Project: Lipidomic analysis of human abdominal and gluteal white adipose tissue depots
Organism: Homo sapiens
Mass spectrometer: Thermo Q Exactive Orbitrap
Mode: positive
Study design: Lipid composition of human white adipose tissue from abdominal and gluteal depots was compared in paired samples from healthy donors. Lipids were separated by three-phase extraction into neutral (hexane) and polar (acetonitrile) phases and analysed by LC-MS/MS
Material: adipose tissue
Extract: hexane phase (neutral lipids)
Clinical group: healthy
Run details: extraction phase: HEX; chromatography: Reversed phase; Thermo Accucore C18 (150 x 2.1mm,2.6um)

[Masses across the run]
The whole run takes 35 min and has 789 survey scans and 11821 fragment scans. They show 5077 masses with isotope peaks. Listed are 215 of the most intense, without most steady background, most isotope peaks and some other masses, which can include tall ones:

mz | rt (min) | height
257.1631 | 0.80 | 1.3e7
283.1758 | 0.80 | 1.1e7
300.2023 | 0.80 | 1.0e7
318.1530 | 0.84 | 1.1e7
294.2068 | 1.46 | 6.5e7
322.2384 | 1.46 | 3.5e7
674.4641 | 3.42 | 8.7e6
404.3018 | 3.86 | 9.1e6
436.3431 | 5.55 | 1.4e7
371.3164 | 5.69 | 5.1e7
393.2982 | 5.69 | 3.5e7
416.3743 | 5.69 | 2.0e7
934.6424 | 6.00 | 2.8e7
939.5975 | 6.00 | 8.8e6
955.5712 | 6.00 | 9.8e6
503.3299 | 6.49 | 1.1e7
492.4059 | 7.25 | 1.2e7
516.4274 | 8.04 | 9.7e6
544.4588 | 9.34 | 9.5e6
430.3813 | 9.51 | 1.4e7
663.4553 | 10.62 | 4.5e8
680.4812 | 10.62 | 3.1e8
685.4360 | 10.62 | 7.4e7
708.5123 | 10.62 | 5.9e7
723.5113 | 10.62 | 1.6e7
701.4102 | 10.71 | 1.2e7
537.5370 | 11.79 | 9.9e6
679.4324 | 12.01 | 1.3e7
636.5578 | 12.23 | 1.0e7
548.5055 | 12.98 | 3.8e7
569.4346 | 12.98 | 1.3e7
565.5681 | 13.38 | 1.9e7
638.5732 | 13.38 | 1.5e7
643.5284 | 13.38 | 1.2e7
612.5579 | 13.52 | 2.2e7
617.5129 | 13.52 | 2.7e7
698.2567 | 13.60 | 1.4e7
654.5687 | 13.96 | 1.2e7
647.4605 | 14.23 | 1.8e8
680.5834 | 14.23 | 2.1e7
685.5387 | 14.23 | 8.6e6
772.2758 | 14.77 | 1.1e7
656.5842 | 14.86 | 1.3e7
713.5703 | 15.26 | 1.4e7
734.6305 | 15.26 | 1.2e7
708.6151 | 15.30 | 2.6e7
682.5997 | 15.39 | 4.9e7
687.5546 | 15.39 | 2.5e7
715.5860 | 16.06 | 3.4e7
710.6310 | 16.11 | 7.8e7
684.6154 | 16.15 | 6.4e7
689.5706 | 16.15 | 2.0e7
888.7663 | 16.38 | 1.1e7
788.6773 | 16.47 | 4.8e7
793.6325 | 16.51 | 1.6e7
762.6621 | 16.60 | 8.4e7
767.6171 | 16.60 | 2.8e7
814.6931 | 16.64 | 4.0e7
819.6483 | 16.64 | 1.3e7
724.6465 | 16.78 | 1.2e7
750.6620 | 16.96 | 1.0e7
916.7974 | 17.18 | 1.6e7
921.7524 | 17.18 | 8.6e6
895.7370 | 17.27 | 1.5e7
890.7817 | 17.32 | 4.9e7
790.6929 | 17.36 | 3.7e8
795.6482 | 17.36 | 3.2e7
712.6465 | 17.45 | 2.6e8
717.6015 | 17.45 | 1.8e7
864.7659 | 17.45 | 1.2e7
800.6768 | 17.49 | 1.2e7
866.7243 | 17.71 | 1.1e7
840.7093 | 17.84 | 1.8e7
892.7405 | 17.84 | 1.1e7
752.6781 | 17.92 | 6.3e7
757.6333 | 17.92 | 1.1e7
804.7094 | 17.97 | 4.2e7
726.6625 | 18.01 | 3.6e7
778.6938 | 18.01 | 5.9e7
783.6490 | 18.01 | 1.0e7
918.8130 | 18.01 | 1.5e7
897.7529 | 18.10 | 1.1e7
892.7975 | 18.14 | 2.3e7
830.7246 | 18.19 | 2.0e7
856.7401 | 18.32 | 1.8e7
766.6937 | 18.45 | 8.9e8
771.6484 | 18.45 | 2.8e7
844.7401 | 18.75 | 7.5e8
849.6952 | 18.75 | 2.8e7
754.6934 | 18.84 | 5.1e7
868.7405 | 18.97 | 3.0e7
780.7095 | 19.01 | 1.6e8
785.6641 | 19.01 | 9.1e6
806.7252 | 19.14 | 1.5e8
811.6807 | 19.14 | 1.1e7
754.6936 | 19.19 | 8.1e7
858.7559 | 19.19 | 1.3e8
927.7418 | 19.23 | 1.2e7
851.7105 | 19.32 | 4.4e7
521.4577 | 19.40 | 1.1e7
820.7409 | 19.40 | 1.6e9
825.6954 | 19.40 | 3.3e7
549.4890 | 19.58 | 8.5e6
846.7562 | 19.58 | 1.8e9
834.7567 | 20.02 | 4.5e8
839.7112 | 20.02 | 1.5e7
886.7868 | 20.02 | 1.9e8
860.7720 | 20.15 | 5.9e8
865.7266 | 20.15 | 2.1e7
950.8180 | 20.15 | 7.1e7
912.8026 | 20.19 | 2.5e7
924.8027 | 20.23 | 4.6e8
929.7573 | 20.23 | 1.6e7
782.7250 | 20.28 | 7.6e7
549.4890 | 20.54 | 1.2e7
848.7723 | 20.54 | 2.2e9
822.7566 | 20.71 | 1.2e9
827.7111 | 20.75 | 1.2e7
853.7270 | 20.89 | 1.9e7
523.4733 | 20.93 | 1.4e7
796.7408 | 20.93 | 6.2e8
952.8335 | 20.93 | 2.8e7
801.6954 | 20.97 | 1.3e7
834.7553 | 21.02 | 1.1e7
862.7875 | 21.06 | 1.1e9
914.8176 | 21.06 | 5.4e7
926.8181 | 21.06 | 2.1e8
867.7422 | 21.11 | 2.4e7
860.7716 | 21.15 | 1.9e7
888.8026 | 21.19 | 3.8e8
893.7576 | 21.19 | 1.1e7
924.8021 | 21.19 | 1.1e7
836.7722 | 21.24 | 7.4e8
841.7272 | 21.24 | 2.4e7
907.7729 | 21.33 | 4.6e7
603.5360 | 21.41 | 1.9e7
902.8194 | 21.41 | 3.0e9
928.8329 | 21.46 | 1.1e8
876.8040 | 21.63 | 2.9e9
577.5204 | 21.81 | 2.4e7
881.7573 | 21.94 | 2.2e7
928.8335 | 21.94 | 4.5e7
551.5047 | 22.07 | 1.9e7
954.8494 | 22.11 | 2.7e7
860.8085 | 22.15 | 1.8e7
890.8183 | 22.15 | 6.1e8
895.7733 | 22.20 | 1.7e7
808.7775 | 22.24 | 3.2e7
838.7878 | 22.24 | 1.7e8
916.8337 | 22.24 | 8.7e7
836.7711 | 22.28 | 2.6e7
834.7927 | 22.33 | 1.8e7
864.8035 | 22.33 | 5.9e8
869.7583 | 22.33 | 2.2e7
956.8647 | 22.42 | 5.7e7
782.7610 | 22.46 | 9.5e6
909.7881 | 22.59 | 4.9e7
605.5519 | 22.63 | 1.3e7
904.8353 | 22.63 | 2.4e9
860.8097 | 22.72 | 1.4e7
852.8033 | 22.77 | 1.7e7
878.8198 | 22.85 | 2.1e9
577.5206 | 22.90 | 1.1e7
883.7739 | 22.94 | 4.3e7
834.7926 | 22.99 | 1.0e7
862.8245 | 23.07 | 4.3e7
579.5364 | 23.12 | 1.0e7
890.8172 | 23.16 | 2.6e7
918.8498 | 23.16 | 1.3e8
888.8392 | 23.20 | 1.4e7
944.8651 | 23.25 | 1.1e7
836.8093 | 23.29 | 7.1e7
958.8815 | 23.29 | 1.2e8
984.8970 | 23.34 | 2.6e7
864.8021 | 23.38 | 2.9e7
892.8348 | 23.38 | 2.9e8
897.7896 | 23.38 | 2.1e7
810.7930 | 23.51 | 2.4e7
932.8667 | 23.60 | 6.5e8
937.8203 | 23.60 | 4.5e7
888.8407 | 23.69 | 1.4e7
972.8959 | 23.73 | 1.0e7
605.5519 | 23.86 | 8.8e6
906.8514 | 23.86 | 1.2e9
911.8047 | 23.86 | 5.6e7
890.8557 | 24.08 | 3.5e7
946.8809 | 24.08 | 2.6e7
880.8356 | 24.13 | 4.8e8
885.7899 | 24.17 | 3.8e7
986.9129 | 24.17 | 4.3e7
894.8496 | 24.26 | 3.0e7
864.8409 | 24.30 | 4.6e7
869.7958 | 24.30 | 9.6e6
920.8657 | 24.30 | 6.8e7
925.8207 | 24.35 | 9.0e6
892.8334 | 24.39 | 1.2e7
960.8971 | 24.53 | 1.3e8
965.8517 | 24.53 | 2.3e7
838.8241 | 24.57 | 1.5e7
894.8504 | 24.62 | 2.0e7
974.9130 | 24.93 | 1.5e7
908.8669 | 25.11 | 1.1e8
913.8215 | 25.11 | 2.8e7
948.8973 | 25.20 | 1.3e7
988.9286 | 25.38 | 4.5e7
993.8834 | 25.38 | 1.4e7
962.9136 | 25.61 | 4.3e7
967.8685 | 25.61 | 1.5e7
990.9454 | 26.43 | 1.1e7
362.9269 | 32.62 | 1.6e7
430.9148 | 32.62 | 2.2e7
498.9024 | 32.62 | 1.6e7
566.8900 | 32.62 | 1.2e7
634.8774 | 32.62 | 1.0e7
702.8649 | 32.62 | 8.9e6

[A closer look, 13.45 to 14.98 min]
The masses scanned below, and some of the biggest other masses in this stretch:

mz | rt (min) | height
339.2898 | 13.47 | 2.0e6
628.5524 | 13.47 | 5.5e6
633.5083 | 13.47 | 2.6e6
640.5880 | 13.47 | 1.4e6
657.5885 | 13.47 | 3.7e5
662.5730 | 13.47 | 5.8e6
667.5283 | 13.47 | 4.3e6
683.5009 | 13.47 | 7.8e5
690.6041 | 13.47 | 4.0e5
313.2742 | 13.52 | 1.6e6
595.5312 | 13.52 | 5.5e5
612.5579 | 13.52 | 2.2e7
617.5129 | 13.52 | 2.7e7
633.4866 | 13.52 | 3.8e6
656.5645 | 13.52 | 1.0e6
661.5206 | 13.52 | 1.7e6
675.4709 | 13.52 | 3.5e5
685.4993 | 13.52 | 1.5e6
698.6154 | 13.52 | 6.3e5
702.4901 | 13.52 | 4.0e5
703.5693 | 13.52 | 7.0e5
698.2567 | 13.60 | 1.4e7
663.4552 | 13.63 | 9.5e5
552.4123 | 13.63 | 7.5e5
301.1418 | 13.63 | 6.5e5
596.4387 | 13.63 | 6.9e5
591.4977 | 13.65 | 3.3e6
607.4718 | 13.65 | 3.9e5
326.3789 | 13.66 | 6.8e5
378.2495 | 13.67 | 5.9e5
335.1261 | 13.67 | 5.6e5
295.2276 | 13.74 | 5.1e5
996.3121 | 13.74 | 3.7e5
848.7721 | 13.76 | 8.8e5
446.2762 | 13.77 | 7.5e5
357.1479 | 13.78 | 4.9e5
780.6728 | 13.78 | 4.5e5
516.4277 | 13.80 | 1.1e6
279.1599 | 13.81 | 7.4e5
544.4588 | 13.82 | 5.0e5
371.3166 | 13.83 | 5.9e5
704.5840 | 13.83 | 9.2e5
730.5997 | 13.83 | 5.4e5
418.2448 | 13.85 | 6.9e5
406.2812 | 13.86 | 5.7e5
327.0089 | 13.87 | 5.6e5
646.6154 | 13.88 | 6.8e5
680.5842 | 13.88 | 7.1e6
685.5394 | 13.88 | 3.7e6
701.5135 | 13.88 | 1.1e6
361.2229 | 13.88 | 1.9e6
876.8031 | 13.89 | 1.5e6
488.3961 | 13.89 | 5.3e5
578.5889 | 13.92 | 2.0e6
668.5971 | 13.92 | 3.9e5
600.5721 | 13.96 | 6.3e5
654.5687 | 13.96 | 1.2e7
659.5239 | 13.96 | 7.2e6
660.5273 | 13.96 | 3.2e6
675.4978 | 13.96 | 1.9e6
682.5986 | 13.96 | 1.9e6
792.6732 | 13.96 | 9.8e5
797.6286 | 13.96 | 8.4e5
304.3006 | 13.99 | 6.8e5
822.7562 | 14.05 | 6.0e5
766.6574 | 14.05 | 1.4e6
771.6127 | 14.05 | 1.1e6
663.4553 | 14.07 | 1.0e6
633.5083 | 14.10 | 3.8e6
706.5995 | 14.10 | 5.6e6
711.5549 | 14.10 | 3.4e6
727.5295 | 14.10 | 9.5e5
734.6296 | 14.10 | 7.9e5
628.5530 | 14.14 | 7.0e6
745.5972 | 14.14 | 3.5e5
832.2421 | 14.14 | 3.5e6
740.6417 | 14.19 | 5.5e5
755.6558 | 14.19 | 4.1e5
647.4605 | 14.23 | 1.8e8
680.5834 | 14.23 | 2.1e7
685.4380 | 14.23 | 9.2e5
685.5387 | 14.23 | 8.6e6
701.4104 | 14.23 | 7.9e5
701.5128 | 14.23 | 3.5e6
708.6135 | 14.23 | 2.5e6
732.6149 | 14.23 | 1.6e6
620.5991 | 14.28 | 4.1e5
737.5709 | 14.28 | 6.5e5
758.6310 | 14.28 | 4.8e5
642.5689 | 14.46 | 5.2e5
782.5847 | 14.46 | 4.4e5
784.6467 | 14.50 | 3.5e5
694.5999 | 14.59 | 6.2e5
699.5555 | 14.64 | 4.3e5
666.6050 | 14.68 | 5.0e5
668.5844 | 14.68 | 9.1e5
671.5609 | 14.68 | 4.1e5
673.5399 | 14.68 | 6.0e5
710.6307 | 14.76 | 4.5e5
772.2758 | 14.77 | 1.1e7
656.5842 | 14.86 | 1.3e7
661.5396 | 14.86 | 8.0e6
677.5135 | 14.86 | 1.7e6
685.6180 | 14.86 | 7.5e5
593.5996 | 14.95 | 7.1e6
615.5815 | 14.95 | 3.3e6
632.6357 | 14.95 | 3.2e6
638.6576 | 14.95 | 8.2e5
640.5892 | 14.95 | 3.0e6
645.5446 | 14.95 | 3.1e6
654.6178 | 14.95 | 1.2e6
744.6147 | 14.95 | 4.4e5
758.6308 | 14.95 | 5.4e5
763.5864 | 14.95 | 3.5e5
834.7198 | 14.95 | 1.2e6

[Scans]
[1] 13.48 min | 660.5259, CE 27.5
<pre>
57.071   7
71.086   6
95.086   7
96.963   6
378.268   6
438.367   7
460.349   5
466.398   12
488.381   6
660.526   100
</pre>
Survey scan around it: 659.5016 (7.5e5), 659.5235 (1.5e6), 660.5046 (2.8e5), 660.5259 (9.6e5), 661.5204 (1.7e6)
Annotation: Best ion formula, uncertain: C39H72NaO6+. The selected precursor is its M+1 isotope peak.

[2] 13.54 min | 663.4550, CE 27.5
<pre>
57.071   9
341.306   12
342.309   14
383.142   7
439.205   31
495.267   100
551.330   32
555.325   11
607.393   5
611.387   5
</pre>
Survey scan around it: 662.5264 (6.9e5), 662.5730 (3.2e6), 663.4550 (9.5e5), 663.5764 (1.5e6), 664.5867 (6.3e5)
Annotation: Likely Tris(2,4-di-tert-butylphenyl)phosphate, CC(C)(C)c1ccc(OP(=O)(Oc2ccc(C(C)(C)C)cc2C(C)(C)C)Oc2ccc(C(C)(C)C)cc2C(C)(C)C)c(C(C)(C)C)c1 (C42H63O4P, [M+H]+). The spectrum may be mixed.
Candidates for C42H63O4P [M+H]+, with the chance of each: 0.73 Tris(2,4-di-tert-butylphenyl)phosphate, CC(C)(C)c1ccc(OP(=O)(Oc2ccc(C(C)(C)C)cc2C(C)(C)C)Oc2ccc(C(C)(C)C)cc2C(C)(C)C)c(C(C)(C)C)c1; 0.04 tris(3,5-ditert-butylphenyl) phosphate, CC(C)(C)c1cc(OP(=O)(Oc2cc(C(C)(C)C)cc(C(C)(C)C)c2)Oc2cc(C(C)(C)C)cc(C(C)(C)C)c2)cc(C(C)(C)C)c1; 0.23 not listed
Peak formulas, by exact mass: m/z 607.393 C38H56O4P+; m/z 551.330 C34H48O4P+; m/z 495.267 C30H40O4P+; m/z 439.205 C26H32O4P+; m/z 383.142 C22H24O4P+; m/z 57.071 C4H9+ from *C(C)(C)C

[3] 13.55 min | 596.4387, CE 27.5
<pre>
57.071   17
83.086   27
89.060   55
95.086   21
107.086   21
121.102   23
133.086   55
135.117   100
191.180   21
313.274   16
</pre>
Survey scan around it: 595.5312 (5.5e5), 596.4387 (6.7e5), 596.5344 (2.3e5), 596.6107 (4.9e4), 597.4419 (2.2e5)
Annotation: Best ion formula, uncertain: C30H62NO10+.
Peak formulas, by exact mass: m/z 313.274 C19H37O3+; m/z 191.180 C14H23+; m/z 133.086 C6H13O3+; m/z 107.086 C8H11+; m/z 95.086 C7H11+; m/z 89.060 C4H9O2+; m/z 83.086 C6H11+; m/z 57.071 C4H9+

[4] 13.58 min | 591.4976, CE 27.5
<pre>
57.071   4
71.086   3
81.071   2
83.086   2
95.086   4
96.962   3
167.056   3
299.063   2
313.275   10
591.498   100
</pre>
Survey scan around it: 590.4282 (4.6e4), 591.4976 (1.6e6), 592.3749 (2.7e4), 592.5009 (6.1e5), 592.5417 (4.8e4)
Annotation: Likely formula C35H68O5 ([M+Na]+, ion C35H68NaO5+). A better scan would help confirm this.
Peak formulas, by exact mass: m/z 591.498 C35H68NaO5+ (precursor); m/z 313.275 C19H37O3+; m/z 95.086 C7H11+; m/z 83.086 C6H11+; m/z 81.071 C6H9+; m/z 71.086 C5H11+; m/z 57.071 C4H9+

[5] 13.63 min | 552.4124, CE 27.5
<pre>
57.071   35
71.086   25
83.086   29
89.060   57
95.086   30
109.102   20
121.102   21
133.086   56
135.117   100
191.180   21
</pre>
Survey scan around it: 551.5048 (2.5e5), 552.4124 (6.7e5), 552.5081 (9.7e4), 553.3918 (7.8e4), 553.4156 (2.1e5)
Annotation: Best ion formula, uncertain: C28H58NO9+.
Peak formulas, by exact mass: m/z 191.180 C14H23+; m/z 133.086 C6H13O3+; m/z 109.102 C8H13+; m/z 95.086 C7H11+; m/z 89.060 C4H9O2+; m/z 83.086 C6H11+; m/z 71.086 C5H11+; m/z 57.071 C4H9+

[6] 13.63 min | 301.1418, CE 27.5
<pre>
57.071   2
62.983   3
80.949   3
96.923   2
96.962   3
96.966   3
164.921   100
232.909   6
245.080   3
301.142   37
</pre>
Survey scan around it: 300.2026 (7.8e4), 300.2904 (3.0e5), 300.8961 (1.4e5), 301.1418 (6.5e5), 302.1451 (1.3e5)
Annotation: Composition C16H22NaO4+; not identified further. Another ion of the same compound would help confirm this. Some main peaks are unassigned, so the spectrum may be mixed.

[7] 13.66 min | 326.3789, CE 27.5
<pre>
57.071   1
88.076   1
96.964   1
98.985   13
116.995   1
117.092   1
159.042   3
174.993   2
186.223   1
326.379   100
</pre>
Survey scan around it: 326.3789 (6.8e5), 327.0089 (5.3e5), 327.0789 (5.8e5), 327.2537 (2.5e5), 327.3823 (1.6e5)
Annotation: Best ion formula, uncertain: C22H48N+.

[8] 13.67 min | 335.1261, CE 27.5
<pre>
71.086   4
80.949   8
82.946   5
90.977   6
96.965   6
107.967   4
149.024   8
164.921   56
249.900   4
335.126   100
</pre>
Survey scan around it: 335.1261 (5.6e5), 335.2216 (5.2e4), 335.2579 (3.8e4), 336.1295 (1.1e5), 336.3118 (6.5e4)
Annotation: Composition C19H20NaO4+; not identified further. Another ion of the same compound would help confirm this.

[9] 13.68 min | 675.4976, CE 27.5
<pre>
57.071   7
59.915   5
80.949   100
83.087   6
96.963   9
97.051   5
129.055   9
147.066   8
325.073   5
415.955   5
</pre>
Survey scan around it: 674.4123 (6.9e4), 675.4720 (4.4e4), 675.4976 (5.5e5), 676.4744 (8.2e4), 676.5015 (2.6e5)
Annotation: Best ion formula, uncertain: C39H72KO6+. Another ion of the same compound would help confirm this. Some main peaks are unassigned, so the spectrum may be mixed.

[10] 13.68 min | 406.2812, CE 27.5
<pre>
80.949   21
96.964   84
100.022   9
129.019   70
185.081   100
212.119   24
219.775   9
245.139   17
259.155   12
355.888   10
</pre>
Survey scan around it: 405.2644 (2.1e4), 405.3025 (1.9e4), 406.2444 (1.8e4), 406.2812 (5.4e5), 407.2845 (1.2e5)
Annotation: Likely formula C20H36O7 ([M+NH4]+, ion C20H40NO7+). A better scan would help confirm this.
Candidates for C20H36O7 [M+NH4]+, with the chance of each: 0.16 CCCCCCOC(=O)C(O)(CC(=O)OCCCC)CC(=O)OCCCC; 0.09 CCCCCCOC(=O)CC(O)(CC(=O)OCCCC)C(=O)OCCCC (in silico); 0.75 not listed
Peak formulas, by exact mass: m/z 259.155 C13H23O5+; m/z 245.139 C12H21O5+; m/z 185.081 C9H13O4+; m/z 129.019 C5H5O4+

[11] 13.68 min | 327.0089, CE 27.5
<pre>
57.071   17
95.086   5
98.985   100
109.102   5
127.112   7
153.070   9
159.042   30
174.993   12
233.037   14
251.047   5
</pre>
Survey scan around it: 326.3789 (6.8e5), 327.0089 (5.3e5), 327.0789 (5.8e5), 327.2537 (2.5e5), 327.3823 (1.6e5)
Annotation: Best ion formula, uncertain: C9H19Cl3O4P+. The spectrum may be mixed.

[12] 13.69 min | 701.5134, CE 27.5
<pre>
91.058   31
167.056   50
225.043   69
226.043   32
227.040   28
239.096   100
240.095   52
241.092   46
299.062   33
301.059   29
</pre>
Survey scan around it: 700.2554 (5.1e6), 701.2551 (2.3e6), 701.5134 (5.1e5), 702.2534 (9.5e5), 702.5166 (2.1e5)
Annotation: Composition C41H74KO6+; not identified further. Another ion of the same compound would help confirm this. Some main peaks are unassigned, so the spectrum may be mixed. The spectrum may be mixed.

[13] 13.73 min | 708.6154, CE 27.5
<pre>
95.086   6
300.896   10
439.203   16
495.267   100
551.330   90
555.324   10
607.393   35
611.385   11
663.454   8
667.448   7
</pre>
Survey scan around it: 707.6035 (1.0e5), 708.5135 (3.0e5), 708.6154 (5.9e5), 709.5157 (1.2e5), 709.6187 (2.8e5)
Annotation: Best ion formula, uncertain: C43H82NO6+. A better scan would help confirm this. Some main peaks are unassigned, so the spectrum may be mixed.

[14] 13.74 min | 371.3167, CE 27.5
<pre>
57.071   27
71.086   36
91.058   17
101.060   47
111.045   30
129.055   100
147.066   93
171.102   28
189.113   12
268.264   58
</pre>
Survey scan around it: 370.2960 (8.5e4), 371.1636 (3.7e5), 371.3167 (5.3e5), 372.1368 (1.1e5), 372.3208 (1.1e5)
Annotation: [M+H]+ of C22H42O4; best candidate, uncertain: Di(2-ethylhexyl) adipate, CCCCC(CC)COC(=O)CCCCC(=O)OCC(CC)CCCC. The spectrum may be mixed.
Candidates for C22H42O4 [M+H]+, with the chance of each: 0.68 Di(2-ethylhexyl) adipate, CCCCC(CC)COC(=O)CCCCC(=O)OCC(CC)CCCC; 0.08 Dioctyl adipate, CCCCCCCCOC(=O)CCCCC(=O)OCCCCCCCC; 0.24 not listed
Peak formulas, by exact mass: m/z 189.113 C9H17O4+; m/z 171.102 C9H15O3+; m/z 147.066 C6H11O4+; m/z 129.055 C6H9O3+; m/z 111.045 C6H7O2+; m/z 101.060 C5H9O2+; m/z 71.086 C5H11+; m/z 57.071 C4H9+

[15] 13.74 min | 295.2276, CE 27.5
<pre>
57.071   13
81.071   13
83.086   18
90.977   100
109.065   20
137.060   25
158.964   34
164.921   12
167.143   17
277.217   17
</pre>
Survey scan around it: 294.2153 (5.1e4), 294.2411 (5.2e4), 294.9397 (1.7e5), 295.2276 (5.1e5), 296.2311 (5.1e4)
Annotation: Likely formula C18H30O3 ([M+H]+, ion C18H31O3+).

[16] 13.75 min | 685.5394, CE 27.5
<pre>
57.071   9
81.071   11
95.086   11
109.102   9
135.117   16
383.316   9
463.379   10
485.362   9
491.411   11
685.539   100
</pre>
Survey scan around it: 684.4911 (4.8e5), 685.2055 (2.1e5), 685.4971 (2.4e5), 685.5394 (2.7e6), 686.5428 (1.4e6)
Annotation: Comes out with scan 12, and the two masses fit one molecule, C41H74O6, as [M+K]+ there and [M+Na]+ here. That would make the ion C41H74NaO6+.
Peak formulas, by exact mass: m/z 685.539 C41H74NaO6+ (precursor); m/z 485.362 C29H50NaO4+; m/z 383.316 C21H44NaO4+; m/z 109.102 C8H13+; m/z 95.086 C7H11+; m/z 81.071 C6H9+; m/z 57.071 C4H9+

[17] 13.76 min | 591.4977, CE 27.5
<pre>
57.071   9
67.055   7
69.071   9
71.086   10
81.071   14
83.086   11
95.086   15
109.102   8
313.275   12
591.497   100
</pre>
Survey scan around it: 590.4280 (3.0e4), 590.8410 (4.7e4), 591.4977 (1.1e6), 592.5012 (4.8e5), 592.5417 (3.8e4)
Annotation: Composition C35H68NaO5+; not identified further. Likely class: Glycerolipids.
Peak formulas, by exact mass: m/z 591.497 C35H68NaO5+ (precursor); m/z 313.275 C19H37O3+; m/z 109.102 C8H13+; m/z 95.086 C7H11+; m/z 83.086 C6H11+; m/z 81.071 C6H9+; m/z 71.086 C5H11+; m/z 69.071 C5H9+; m/z 67.055 C5H7+; m/z 57.071 C4H9+

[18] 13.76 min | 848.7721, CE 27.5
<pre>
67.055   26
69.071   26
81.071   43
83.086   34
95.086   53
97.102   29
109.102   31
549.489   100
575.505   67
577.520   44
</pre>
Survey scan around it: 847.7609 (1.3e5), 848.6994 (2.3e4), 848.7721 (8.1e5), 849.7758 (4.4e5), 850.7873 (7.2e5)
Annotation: triacylglycerol; TG 50:2; C53H98O6; [M+NH4]+.
Peak formulas, by exact mass: m/z 577.520 C37H69O4+; m/z 575.505 C37H67O4+; m/z 549.489 C35H65O4+; m/z 109.102 C8H13+; m/z 97.102 C7H13+; m/z 95.086 C7H11+; m/z 83.086 C6H11+; m/z 81.071 C6H9+; m/z 69.071 C5H9+; m/z 67.055 C5H7+

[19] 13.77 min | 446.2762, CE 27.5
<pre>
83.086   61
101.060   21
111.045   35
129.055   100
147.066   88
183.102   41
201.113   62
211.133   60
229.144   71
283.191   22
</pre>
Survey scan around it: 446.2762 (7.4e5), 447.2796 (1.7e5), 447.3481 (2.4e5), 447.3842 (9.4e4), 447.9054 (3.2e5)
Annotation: Likely formula C22H36O8 ([M+NH4]+, ion C22H40NO8+).
Candidates for C22H36O8 [M+NH4]+, with the chance of each: 0.09 O=C1CCCCC(=O)OCCCCOC(=O)CCCCC(=O)OCCCCCCO1 (in silico); 0.04 CC1(C)COC(=O)CCCCC(=O)OCC(C)(C)COC(=O)CCCCC(=O)OC1; 0.03 O=C1CCCCCCC(=O)OCCCCOC(=O)CCCCC(=O)OCCCCO1 (in silico); 0.84 not listed
Peak formulas, by exact mass: m/z 283.191 C16H27O4+; m/z 229.144 C12H21O4+; m/z 211.133 C12H19O3+; m/z 201.113 C10H17O4+; m/z 183.102 C10H15O3+; m/z 147.066 C6H11O4+; m/z 129.055 C6H9O3+; m/z 111.045 C6H7O2+; m/z 101.060 C5H9O2+; m/z 83.086 C6H11+

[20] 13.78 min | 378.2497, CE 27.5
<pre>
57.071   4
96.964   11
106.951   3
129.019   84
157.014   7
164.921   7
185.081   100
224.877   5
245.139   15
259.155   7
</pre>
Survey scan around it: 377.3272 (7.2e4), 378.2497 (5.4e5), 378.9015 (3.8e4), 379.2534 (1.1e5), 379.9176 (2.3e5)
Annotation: Likely Tributyl citrate, CCCCOC(=O)CC(O)(CC(=O)OCCCC)C(=O)OCCCC (C18H32O7, [M+NH4]+).
Candidates for C18H32O7 [M+NH4]+, with the chance of each: 0.73 Tributyl citrate, CCCCOC(=O)CC(O)(CC(=O)OCCCC)C(=O)OCCCC; 0.05 tris(2-methylpropyl) 2-hydroxypropane-1,2,3-tricarboxylate, CC(C)COC(=O)CC(O)(CC(=O)OCC(C)C)C(=O)OCC(C)C; 0.03 dibutyl 2-(1-butylperoxyethenyl)-2-hydroxybutanedioate, C=C(OOCCCC)C(O)(CC(=O)OCCCC)C(=O)OCCCC; 0.19 not listed
Peak formulas, by exact mass: m/z 259.155 C13H23O5+; m/z 245.139 C12H21O5+ from *C(O)(CC(=O)OCCCC)C(=O)OCCCC; m/z 185.081 C9H13O4+; m/z 157.014 C6H5O5+; m/z 129.019 C5H5O4+

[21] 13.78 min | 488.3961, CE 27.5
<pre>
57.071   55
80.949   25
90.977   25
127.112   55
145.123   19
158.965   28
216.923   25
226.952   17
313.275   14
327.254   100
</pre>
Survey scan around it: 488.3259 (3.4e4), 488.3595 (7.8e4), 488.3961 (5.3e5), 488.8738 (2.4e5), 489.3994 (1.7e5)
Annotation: Best ion formula, uncertain: C27H54NO6+.
Peak formulas, by exact mass: m/z 327.254 C19H35O4+; m/z 313.275 C19H37O3+; m/z 145.123 C8H17O2+; m/z 127.112 C8H15O+; m/z 57.071 C4H9+

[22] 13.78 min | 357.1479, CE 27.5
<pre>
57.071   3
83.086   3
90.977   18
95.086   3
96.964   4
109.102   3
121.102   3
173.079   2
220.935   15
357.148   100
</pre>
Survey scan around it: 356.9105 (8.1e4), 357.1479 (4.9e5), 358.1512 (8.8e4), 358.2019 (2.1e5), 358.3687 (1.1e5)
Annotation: Fragments with one fitting formula: 109.102 C8H13+, 95.086 C7H11+, 83.086 C6H11+.

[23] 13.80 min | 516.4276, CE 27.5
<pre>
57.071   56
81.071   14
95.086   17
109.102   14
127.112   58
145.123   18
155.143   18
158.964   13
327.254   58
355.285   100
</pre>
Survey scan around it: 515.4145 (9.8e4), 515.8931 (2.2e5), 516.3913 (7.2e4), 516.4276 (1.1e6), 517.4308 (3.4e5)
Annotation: Likely formula C29H54O6 ([M+NH4]+, ion C29H58NO6+).
Peak formulas, by exact mass: m/z 355.285 C21H39O4+; m/z 327.254 C19H35O4+; m/z 155.143 C10H19O+; m/z 145.123 C8H17O2+; m/z 127.112 C8H15O+; m/z 109.102 C8H13+; m/z 95.086 C7H11+; m/z 81.071 C6H9+; m/z 57.071 C4H9+

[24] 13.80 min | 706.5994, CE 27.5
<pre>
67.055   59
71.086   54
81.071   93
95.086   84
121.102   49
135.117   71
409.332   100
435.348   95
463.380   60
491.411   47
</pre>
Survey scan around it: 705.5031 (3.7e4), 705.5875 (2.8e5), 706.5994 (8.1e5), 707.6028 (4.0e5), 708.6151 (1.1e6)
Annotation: Lipid: TG 40:3 (C43H76O6, [M+NH4]+). Only the total of carbons and double bonds is known.
Peak formulas, by exact mass: m/z 491.411 C31H55O4+; m/z 463.380 C29H51O4+; m/z 435.348 C27H47O4+; m/z 409.332 C25H45O4+; m/z 95.086 C7H11+; m/z 81.071 C6H9+; m/z 71.086 C5H11+; m/z 67.055 C5H7+

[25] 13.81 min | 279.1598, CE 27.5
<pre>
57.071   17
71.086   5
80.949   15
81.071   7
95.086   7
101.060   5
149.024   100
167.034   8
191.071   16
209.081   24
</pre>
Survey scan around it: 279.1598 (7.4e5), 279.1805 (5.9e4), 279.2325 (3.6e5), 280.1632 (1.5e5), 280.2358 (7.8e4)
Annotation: Likely formula C16H22O4 ([M+H]+, ion C16H23O4+).
Candidates for C16H22O4 [M+H]+, with the chance of each: 0.06 2-O-pentan-2-yl 1-O-propyl benzene-1,2-dicarboxylate, CCCOC(=O)c1ccccc1C(=O)OC(C)CCC; 0.04 Dibutyl phthalate, CCCCOC(=O)c1ccccc1C(=O)OCCCC; 0.03 Diisobutyl phthalate, CC(C)COC(=O)c1ccccc1C(=O)OCC(C)C; 0.87 not listed
Peak formulas, by exact mass: m/z 209.081 C11H13O4+; m/z 191.071 C11H11O3+; m/z 167.034 C8H7O4+; m/z 149.024 C8H5O3+; m/z 101.060 C5H9O2+; m/z 95.086 C7H11+; m/z 81.071 C6H9+; m/z 71.086 C5H11+; m/z 57.071 C4H9+

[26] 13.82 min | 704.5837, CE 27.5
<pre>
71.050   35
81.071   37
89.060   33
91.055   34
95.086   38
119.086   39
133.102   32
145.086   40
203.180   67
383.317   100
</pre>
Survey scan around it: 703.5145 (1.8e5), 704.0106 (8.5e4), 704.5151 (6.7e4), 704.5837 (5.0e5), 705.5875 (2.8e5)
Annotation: Likely formula C43H74O6 ([M+NH4]+, ion C43H78NO6+).
Peak formulas, by exact mass: m/z 383.317 C23H43O4+; m/z 203.180 C15H23+; m/z 145.086 C7H13O3+; m/z 133.102 C10H13+; m/z 119.086 C9H11+; m/z 95.086 C7H11+; m/z 91.055 C7H7+; m/z 81.071 C6H9+; m/z 71.050 C4H7O+

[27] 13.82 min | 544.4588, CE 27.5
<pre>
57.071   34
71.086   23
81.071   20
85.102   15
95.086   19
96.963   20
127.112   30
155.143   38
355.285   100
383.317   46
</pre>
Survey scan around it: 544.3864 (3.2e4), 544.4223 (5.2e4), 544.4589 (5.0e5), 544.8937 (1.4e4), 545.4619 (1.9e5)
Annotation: Likely formula C31H58O6 ([M+NH4]+, ion C31H62NO6+). Likely class: Glycerolipids.
Peak formulas, by exact mass: m/z 383.317 C23H43O4+; m/z 355.285 C21H39O4+; m/z 155.143 C10H19O+; m/z 127.112 C8H15O+; m/z 95.086 C7H11+; m/z 85.102 C6H13+; m/z 81.071 C6H9+; m/z 71.086 C5H11+; m/z 57.071 C4H9+

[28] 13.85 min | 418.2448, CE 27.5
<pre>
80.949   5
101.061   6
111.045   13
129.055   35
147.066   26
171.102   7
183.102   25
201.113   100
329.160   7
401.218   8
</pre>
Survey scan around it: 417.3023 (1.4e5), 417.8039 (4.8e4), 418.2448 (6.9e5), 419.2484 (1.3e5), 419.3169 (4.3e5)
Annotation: Composition C20H36NO8+; not identified further.
Peak formulas, by exact mass: m/z 401.218 C20H33O8+; m/z 201.113 C10H17O4+; m/z 183.102 C10H15O3+; m/z 171.102 C9H15O3+; m/z 147.066 C6H11O4+; m/z 129.055 C6H9O3+; m/z 111.045 C6H7O2+; m/z 101.061 C5H9O2+

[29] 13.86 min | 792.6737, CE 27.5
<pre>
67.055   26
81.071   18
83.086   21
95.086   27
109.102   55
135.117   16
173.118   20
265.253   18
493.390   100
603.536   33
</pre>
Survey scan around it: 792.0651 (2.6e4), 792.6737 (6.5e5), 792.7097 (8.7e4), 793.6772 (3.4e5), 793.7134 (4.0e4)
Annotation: Best ion formula, uncertain: C48H90NO7+.
Peak formulas, by exact mass: m/z 603.536 C39H71O4+; m/z 493.390 C30H53O5+; m/z 265.253 C18H33O+; m/z 173.118 C9H17O3+; m/z 109.102 C8H13+; m/z 95.086 C7H11+; m/z 83.086 C6H11+; m/z 81.071 C6H9+; m/z 67.055 C5H7+

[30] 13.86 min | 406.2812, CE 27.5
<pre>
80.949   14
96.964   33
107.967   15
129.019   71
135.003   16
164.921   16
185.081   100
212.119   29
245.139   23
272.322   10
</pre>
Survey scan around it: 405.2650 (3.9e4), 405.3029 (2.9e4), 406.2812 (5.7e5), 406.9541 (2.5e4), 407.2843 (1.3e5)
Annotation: Likely formula C20H36O7 ([M+NH4]+, ion C20H40NO7+). Likely class: Carboxylic acids and derivatives.
Candidates for C20H36O7 [M+NH4]+, with the chance of each: 0.20 CCCCCCOC(=O)C(O)(CC(=O)OCCCC)CC(=O)OCCCC; 0.12 CCCCCCOC(=O)CC(O)(CC(=O)OCCCC)C(=O)OCCCC (in silico); 0.68 not listed
Peak formulas, by exact mass: m/z 245.139 C12H21O5+; m/z 185.081 C9H13O4+; m/z 129.019 C5H5O4+

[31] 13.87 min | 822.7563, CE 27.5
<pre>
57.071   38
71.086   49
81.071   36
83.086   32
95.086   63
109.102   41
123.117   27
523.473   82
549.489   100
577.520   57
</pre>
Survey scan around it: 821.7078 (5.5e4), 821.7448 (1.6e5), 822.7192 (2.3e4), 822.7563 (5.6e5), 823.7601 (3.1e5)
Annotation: [M+NH4]+ of TG 48:1, C51H96O6 (rule-based lipid annotation).
Peak formulas, by exact mass: m/z 577.520 C37H69O4+; m/z 549.489 C35H65O4+; m/z 523.473 C33H63O4+; m/z 109.102 C8H13+; m/z 95.086 C7H11+; m/z 83.086 C6H11+; m/z 81.071 C6H9+; m/z 71.086 C5H11+; m/z 57.071 C4H9+

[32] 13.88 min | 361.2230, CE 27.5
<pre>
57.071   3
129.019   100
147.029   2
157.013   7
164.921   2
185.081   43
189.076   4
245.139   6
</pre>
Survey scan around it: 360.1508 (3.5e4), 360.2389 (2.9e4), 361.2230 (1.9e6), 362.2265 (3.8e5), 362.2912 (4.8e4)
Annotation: Tributyl citrate, C18H32O7, [M+H]+, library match (level 2). SMILES CCCCOC(=O)CC(O)(CC(=O)OCCCC)C(=O)OCCCC.
Peak formulas, by exact mass: m/z 185.081 C9H13O4+; m/z 157.013 C6H5O5+; m/z 129.019 C5H5O4+; m/z 57.071 C4H9+ from *CCCC

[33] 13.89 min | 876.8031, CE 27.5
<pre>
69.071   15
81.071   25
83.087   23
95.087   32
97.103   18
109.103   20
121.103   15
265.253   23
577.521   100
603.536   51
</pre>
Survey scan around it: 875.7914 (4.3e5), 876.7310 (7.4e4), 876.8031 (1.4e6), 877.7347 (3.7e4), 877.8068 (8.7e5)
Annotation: Lipid: TG 52:2 (C55H102O6, [M+NH4]+).
Peak formulas, by exact mass: m/z 603.536 C39H71O4+; m/z 577.521 C37H69O4+; m/z 265.253 C18H33O+; m/z 109.103 C8H13+; m/z 97.103 C7H13+; m/z 95.087 C7H11+

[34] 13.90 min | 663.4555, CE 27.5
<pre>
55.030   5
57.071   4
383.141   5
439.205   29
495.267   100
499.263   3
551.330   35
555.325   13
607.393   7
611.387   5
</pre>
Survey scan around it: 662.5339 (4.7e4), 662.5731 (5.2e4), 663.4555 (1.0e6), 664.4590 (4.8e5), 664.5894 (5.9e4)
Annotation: [M+H]+, C42H63O4P, CC(C)(C)c1ccc(OP(=O)(Oc2ccc(C(C)(C)C)cc2C(C)(C)C)Oc2ccc(C(C)(C)C)cc2C(C)(C)C)c(C(C)(C)C)c1, Tris(2,4-di-tert-butylphenyl)phosphate [level 2].
Peak formulas, by exact mass: m/z 607.393 C38H56O4P+; m/z 551.330 C34H48O4P+; m/z 495.267 C30H40O4P+; m/z 439.205 C26H32O4P+

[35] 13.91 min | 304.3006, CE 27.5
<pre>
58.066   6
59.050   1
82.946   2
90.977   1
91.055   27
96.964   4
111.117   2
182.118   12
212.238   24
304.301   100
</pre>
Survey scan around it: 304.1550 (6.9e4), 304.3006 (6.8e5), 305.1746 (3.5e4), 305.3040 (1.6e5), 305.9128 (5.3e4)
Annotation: [M]+ of C21H38N: Benzododecinium, CCCCCCCCCCCC[N+](C)(C)Cc1ccccc1, or an isomer much like it. Likely class: Benzene and substituted derivatives.
Peak formulas, by exact mass: m/z 304.301 C21H38N+ (precursor); m/z 212.238 C14H30N+; m/z 111.117 C8H15+; m/z 91.055 C7H7+; m/z 58.066 C3H8N+

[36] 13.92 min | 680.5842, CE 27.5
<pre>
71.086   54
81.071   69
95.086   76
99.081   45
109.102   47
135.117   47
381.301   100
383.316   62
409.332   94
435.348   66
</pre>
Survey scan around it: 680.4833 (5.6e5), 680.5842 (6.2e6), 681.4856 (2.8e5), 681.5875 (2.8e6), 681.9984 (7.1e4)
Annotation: Comes out with scan 16, and the two masses fit one molecule, C41H74O6, as [M+Na]+ there and [M+NH4]+ here. triacylglycerol; TG 38:2; C41H74O6; [M+NH4]+. Sum composition; the individual chains are not resolved.
Peak formulas, by exact mass: m/z 435.348 C27H47O4+; m/z 409.332 C25H45O4+; m/z 383.316 C23H43O4+; m/z 381.301 C23H41O4+; m/z 109.102 C8H13+; m/z 99.081 C6H11O+; m/z 95.086 C7H11+; m/z 81.071 C6H9+; m/z 71.086 C5H11+

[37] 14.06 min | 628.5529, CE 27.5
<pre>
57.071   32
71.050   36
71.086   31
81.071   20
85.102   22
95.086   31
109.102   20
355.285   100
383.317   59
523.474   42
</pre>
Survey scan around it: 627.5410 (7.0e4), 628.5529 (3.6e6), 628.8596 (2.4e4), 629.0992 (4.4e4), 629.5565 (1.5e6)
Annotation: Likely formula C37H70O6 ([M+NH4]+, ion C37H74NO6+).
Peak formulas, by exact mass: m/z 523.474 C33H63O4+; m/z 383.317 C23H43O4+; m/z 355.285 C21H39O4+; m/z 109.102 C8H13+; m/z 95.086 C7H11+; m/z 85.102 C6H13+; m/z 81.071 C6H9+; m/z 71.086 C5H11+; m/z 71.050 C4H7O+; m/z 57.071 C4H9+

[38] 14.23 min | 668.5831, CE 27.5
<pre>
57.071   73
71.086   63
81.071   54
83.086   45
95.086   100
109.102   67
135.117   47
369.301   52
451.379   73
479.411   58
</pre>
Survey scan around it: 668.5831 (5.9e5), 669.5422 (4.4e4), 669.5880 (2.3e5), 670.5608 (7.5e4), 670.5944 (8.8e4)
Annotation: [M+NH4]+ of TG 37:1, C40H74O6 (rule-based lipid annotation).
Peak formulas, by exact mass: m/z 479.411 C30H55O4+; m/z 451.379 C28H51O4+; m/z 369.301 C22H41O4+; m/z 109.102 C8H13+; m/z 95.086 C7H11+; m/z 83.086 C6H11+; m/z 81.071 C6H9+; m/z 71.086 C5H11+; m/z 57.071 C4H9+

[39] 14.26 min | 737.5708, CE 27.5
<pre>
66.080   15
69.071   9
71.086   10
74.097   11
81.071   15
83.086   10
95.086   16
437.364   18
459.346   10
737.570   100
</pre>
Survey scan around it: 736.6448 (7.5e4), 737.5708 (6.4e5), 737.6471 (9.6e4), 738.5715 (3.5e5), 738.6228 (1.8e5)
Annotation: Best ion formula, uncertain: C45H78NaO6+.
Peak formulas, by exact mass: m/z 737.570 C45H78NaO6+ (precursor); m/z 459.346 C27H48NaO4+; m/z 95.086 C7H11+; m/z 83.086 C6H11+; m/z 81.071 C6H9+; m/z 71.086 C5H11+; m/z 69.071 C5H9+

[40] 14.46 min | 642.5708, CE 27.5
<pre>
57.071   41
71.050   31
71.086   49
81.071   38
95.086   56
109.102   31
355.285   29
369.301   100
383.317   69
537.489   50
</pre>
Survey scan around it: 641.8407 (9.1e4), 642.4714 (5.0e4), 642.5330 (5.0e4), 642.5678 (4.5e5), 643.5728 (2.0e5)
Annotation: [M+NH4]+ of TG 35:0, C38H72O6 (rule-based lipid annotation).
Peak formulas, by exact mass: m/z 537.489 C34H65O4+; m/z 383.317 C23H43O4+; m/z 369.301 C22H41O4+; m/z 355.285 C21H39O4+; m/z 109.102 C8H13+; m/z 95.086 C7H11+; m/z 81.071 C6H9+; m/z 71.086 C5H11+; m/z 71.050 C4H7O+; m/z 57.071 C4H9+

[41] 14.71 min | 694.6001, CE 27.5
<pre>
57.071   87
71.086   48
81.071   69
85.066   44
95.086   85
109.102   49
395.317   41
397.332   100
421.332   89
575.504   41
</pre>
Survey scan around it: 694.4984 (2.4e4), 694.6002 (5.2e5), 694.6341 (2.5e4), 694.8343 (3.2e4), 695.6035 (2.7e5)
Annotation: Best ion formula, uncertain: C42H80NO6+.
Peak formulas, by exact mass: m/z 397.332 C24H45O4+; m/z 395.317 C24H43O4+; m/z 109.102 C8H13+; m/z 95.086 C7H11+; m/z 85.066 C5H9O+; m/z 81.071 C6H9+; m/z 71.086 C5H11+; m/z 57.071 C4H9+

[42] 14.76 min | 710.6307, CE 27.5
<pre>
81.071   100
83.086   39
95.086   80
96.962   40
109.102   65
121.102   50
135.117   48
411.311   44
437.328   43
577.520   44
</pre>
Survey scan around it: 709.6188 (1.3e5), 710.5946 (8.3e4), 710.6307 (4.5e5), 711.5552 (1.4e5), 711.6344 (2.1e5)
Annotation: Likely formula C43H80O6 ([M+NH4]+, ion C43H84NO6+).
Peak formulas, by exact mass: m/z 411.311 C24H43O5+; m/z 109.102 C8H13+; m/z 95.086 C7H11+; m/z 83.086 C6H11+; m/z 81.071 C6H9+

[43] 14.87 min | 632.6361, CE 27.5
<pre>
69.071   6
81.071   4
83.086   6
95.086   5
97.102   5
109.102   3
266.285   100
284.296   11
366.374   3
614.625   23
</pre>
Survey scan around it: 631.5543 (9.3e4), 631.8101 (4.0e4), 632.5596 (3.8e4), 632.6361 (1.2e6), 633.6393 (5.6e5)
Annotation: Composition C42H82NO2+; not identified further.
Peak formulas, by exact mass: m/z 614.625 C42H80NO+; m/z 284.296 C18H38NO+; m/z 266.285 C18H36N+; m/z 97.102 C7H13+; m/z 95.086 C7H11+; m/z 83.086 C6H11+; m/z 69.071 C5H9+

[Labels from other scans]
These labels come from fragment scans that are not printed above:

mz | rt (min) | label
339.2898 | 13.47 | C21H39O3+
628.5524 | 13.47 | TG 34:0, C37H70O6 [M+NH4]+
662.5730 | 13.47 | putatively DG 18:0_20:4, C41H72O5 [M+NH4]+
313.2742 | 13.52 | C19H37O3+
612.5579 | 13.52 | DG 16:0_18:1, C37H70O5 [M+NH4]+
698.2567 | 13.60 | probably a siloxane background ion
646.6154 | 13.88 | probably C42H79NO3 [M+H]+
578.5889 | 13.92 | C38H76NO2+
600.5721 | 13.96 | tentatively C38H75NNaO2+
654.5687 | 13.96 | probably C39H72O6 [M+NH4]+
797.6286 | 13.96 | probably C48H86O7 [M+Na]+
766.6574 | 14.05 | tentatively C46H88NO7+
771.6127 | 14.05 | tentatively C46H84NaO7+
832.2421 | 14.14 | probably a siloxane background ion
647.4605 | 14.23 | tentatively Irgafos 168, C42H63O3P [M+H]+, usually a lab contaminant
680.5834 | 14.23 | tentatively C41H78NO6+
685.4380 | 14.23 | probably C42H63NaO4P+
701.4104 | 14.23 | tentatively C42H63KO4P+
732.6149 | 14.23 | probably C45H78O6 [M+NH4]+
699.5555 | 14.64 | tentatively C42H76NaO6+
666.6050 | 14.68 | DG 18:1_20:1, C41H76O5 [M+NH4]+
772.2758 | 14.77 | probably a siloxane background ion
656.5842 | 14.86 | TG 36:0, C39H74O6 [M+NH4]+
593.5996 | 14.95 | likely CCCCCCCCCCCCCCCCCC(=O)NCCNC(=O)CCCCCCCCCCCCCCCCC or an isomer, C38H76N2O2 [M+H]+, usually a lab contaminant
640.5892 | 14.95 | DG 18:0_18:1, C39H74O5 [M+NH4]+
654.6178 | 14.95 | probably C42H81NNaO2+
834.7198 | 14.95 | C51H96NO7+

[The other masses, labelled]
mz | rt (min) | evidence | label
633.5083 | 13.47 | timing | probably [M+Na]+ of the molecule that gives 628.5524 (TG 34:0)
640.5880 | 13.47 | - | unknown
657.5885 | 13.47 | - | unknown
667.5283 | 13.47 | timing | probably [M+Na]+ of the molecule that gives 662.5730 (putatively DG 18:0_20:4)
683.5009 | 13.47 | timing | probably [M+K]+ of the molecule that gives 662.5730 (putatively DG 18:0_20:4)
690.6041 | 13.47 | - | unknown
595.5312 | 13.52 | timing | probably [M+H]+ of the molecule that gives 612.5579 (DG 16:0_18:1)
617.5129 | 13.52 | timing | probably [M+Na]+ of the molecule that gives 612.5579 (DG 16:0_18:1)
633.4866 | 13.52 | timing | probably [M+K]+ of the molecule that gives 612.5579 (DG 16:0_18:1)
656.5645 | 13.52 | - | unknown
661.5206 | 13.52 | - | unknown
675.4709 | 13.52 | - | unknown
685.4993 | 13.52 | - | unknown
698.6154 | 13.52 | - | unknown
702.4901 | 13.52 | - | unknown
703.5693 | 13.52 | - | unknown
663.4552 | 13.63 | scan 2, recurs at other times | likely Tris(2,4-di-tert-butylphenyl)phosphate, C42H63O4P [M+H]+ (the spectrum may be mixed), usually a lab contaminant (perhaps background, or a peak's tail)
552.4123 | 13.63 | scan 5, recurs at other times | tentatively C28H58NO9+ (perhaps background, or a peak's tail)
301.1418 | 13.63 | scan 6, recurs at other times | probably C16H22NaO4+ (the spectrum may be mixed) (perhaps background, or a peak's tail)
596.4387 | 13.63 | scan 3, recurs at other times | tentatively C30H62NO10+ (perhaps background, or a peak's tail)
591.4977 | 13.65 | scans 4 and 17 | probably C35H68O5 [M+Na]+
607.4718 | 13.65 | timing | probably [M+K]+ of the molecule that gives 591.4977 (C35H68O5)
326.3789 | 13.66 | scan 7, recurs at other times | tentatively C22H48N+ (perhaps background, or a peak's tail)
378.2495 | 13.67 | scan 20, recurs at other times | likely Tributyl citrate, C18H32O7 [M+NH4]+, usually a lab contaminant (perhaps background, or a peak's tail)
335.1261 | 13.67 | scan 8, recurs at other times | probably C19H20NaO4+ (perhaps background, or a peak's tail)
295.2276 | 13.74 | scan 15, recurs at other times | probably C18H30O3 [M+H]+ (perhaps background, or a peak's tail)
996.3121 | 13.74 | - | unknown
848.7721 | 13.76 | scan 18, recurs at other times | TG 50:2, C53H98O6 [M+NH4]+ (perhaps background, or a peak's tail)
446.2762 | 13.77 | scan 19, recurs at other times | probably C22H36O8 [M+NH4]+ (perhaps background, or a peak's tail)
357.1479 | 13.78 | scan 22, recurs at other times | unknown (perhaps background, or a peak's tail)
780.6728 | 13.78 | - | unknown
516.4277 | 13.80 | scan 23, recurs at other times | probably C29H54O6 [M+NH4]+ (perhaps background, or a peak's tail)
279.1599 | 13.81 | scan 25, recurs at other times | probably C16H22O4 [M+H]+ (perhaps background, or a peak's tail)
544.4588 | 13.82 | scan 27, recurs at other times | probably C31H58O6 [M+NH4]+ (perhaps background, or a peak's tail)
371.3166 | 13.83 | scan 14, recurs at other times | tentatively Di(2-ethylhexyl) adipate, C22H42O4 [M+H]+ (the spectrum may be mixed), usually a lab contaminant (perhaps background, or a peak's tail)
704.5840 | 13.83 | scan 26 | probably C43H74O6 [M+NH4]+
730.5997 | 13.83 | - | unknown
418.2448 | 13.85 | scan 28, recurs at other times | C20H36NO8+ (perhaps background, or a peak's tail)
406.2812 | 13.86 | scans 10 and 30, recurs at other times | probably C20H36O7 [M+NH4]+ (perhaps background, or a peak's tail)
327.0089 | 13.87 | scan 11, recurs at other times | tentatively C9H19Cl3O4P+ (the spectrum may be mixed) (perhaps background, or a peak's tail)
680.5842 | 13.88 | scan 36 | TG 38:2, C41H74O6 [M+NH4]+
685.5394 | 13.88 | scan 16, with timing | probably [M+Na]+ of the molecule that gives 680.5842 (TG 38:2)
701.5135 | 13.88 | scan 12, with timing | probably [M+K]+ of the molecule that gives 680.5842 (TG 38:2)
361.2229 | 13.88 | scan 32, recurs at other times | putatively Tributyl citrate, C18H32O7 [M+H]+, usually a lab contaminant (perhaps background, or a peak's tail)
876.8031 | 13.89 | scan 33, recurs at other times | TG 52:2, C55H102O6 [M+NH4]+ (perhaps background, or a peak's tail)
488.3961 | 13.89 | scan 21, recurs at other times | tentatively C27H54NO6+ (perhaps background, or a peak's tail)
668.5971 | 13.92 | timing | probably [M+Na]+ of the molecule that gives 646.6154 (C42H79NO3)
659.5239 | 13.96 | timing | probably [M+Na]+ of the molecule that gives 654.5687 (C39H72O6)
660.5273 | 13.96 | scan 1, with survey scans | probably an isotope peak of 659.5239
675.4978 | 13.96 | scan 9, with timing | probably [M+K]+ of the molecule that gives 654.5687 (C39H72O6)
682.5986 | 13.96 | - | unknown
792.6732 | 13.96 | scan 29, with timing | probably [M+NH4]+ of the molecule that gives 797.6286 (C48H86O7)
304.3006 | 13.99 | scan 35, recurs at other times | Benzododecinium or an isomer, C21H38N [M]+, usually a lab contaminant (perhaps background, or a peak's tail)
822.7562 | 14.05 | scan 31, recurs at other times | TG 48:1, C51H96O6 [M+NH4]+ (perhaps background, or a peak's tail)
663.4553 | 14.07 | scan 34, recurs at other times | putatively Tris(2,4-di-tert-butylphenyl)phosphate, C42H63O4P [M+H]+, usually a lab contaminant (perhaps background, or a peak's tail)
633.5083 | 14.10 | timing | probably [M+Na]+ of the molecule that gives 628.5530 (C37H70O6)
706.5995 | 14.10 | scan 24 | TG 40:3, C43H76O6 [M+NH4]+
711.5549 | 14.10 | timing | probably [M+Na]+ of the molecule that gives 706.5995 (TG 40:3)
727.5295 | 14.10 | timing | probably [M+K]+ of the molecule that gives 706.5995 (TG 40:3)
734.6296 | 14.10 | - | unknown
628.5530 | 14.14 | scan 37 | probably C37H70O6 [M+NH4]+
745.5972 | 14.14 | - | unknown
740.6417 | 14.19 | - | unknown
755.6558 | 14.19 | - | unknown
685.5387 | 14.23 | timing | probably [M+Na]+ of the molecule that gives 680.5834 (tentatively C41H74O6)
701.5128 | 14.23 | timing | probably [M+K]+ of the molecule that gives 680.5834 (tentatively C41H74O6)
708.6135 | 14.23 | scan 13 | tentatively C43H82NO6+ (the spectrum may be mixed)
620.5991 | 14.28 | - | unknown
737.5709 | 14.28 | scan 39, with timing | probably [M+Na]+ of the molecule that gives 732.6149 (C45H78O6)
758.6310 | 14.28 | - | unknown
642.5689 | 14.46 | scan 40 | TG 35:0, C38H72O6 [M+NH4]+
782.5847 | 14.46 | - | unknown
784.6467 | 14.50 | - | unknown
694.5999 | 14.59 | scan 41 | tentatively C42H80NO6+
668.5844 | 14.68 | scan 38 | TG 37:1, C40H74O6 [M+NH4]+
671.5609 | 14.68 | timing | probably [M+Na]+ of the molecule that gives 666.6050 (DG 18:1_20:1)
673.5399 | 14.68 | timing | probably [M+Na]+ of the molecule that gives 668.5844 (TG 37:1)
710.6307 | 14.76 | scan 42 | probably C43H80O6 [M+NH4]+
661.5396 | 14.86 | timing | probably [M+Na]+ of the molecule that gives 656.5842 (TG 36:0)
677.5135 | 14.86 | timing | probably [M+K]+ of the molecule that gives 656.5842 (TG 36:0)
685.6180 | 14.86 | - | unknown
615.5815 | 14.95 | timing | probably [M+Na]+ of the molecule that gives 593.5996 (C38H76N2O2), usually a lab contaminant
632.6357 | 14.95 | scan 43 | C42H82NO2+
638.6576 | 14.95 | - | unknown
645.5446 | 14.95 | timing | probably [M+Na]+ of the molecule that gives 640.5892 (DG 18:0_18:1)
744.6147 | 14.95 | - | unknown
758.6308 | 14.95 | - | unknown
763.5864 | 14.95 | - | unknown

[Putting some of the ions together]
- At 13.47 min, 3 masses probably come from one molecule, putatively DG 18:0_20:4 (C41H72O5): 662.5730 [M+NH4]+, 667.5283 [M+Na]+ and 683.5009 [M+K]+.
- At 13.47 min, 2 masses probably come from one molecule, TG 34:0 (C37H70O6): 628.5524 [M+NH4]+ and 633.5083 [M+Na]+.
- At 13.52 min, 4 masses probably come from one molecule, DG 16:0_18:1 (C37H70O5): 612.5579 [M+NH4]+, 595.5312 [M+H]+, 617.5129 [M+Na]+ and 633.4866 [M+K]+.
- At 13.65 min, 2 masses probably come from one molecule, C35H68O5: 591.4977 [M+Na]+ and 607.4718 [M+K]+.
- At 13.88 min, 3 masses probably come from one molecule, TG 38:2 (C41H74O6): 680.5842 [M+NH4]+, 685.5394 [M+Na]+ and 701.5135 [M+K]+.
- At 13.88 min, 2 masses probably come from one molecule, C42H79NO3: 646.6154 [M+H]+ and 668.5971 [M+Na]+.
- At 13.96 min, 3 masses probably come from one molecule, C39H72O6: 654.5687 [M+NH4]+, 659.5239 [M+Na]+ and 675.4978 [M+K]+.
- At 13.96 min, 2 masses probably come from one molecule, C48H86O7: 797.6286 [M+Na]+ and 792.6732 [M+NH4]+.
- At 14.10 min, 3 masses probably come from one molecule, TG 40:3 (C43H76O6): 706.5995 [M+NH4]+, 711.5549 [M+Na]+ and 727.5295 [M+K]+.
- At 14.14 min, 2 masses probably come from one molecule, C37H70O6: 628.5530 [M+NH4]+ and 633.5083 [M+Na]+.
- At 14.23 min, 2 masses probably come from one molecule, C45H78O6: 732.6149 [M+NH4]+ and 737.5709 [M+Na]+.
- At 14.23 min, 3 masses probably come from one molecule, C41H74O6: 680.5834 [M+NH4]+, 685.5387 [M+Na]+ and 701.5128 [M+K]+.
- At 14.68 min, 2 masses probably come from one molecule, TG 37:1 (C40H74O6): 668.5844 [M+NH4]+ and 673.5399 [M+Na]+.
- At 14.68 min, 2 masses probably come from one molecule, DG 18:1_20:1 (C41H76O5): 666.6050 [M+NH4]+ and 671.5609 [M+Na]+.
- At 14.86 min, 3 masses probably come from one molecule, TG 36:0 (C39H74O6): 656.5842 [M+NH4]+, 661.5396 [M+Na]+ and 677.5135 [M+K]+.
- At 14.95 min, 2 masses probably come from one molecule, likely CCCCCCCCCCCCCCCCCC(=O)NCCNC(=O)CCCCCCCCCCCCCCCCC or an isomer (C38H76N2O2), usually a lab contaminant: 593.5996 [M+H]+ and 615.5815 [M+Na]+.
- At 14.95 min, 2 masses probably come from one molecule, DG 18:0_18:1 (C39H74O5): 640.5892 [M+NH4]+ and 645.5446 [M+Na]+.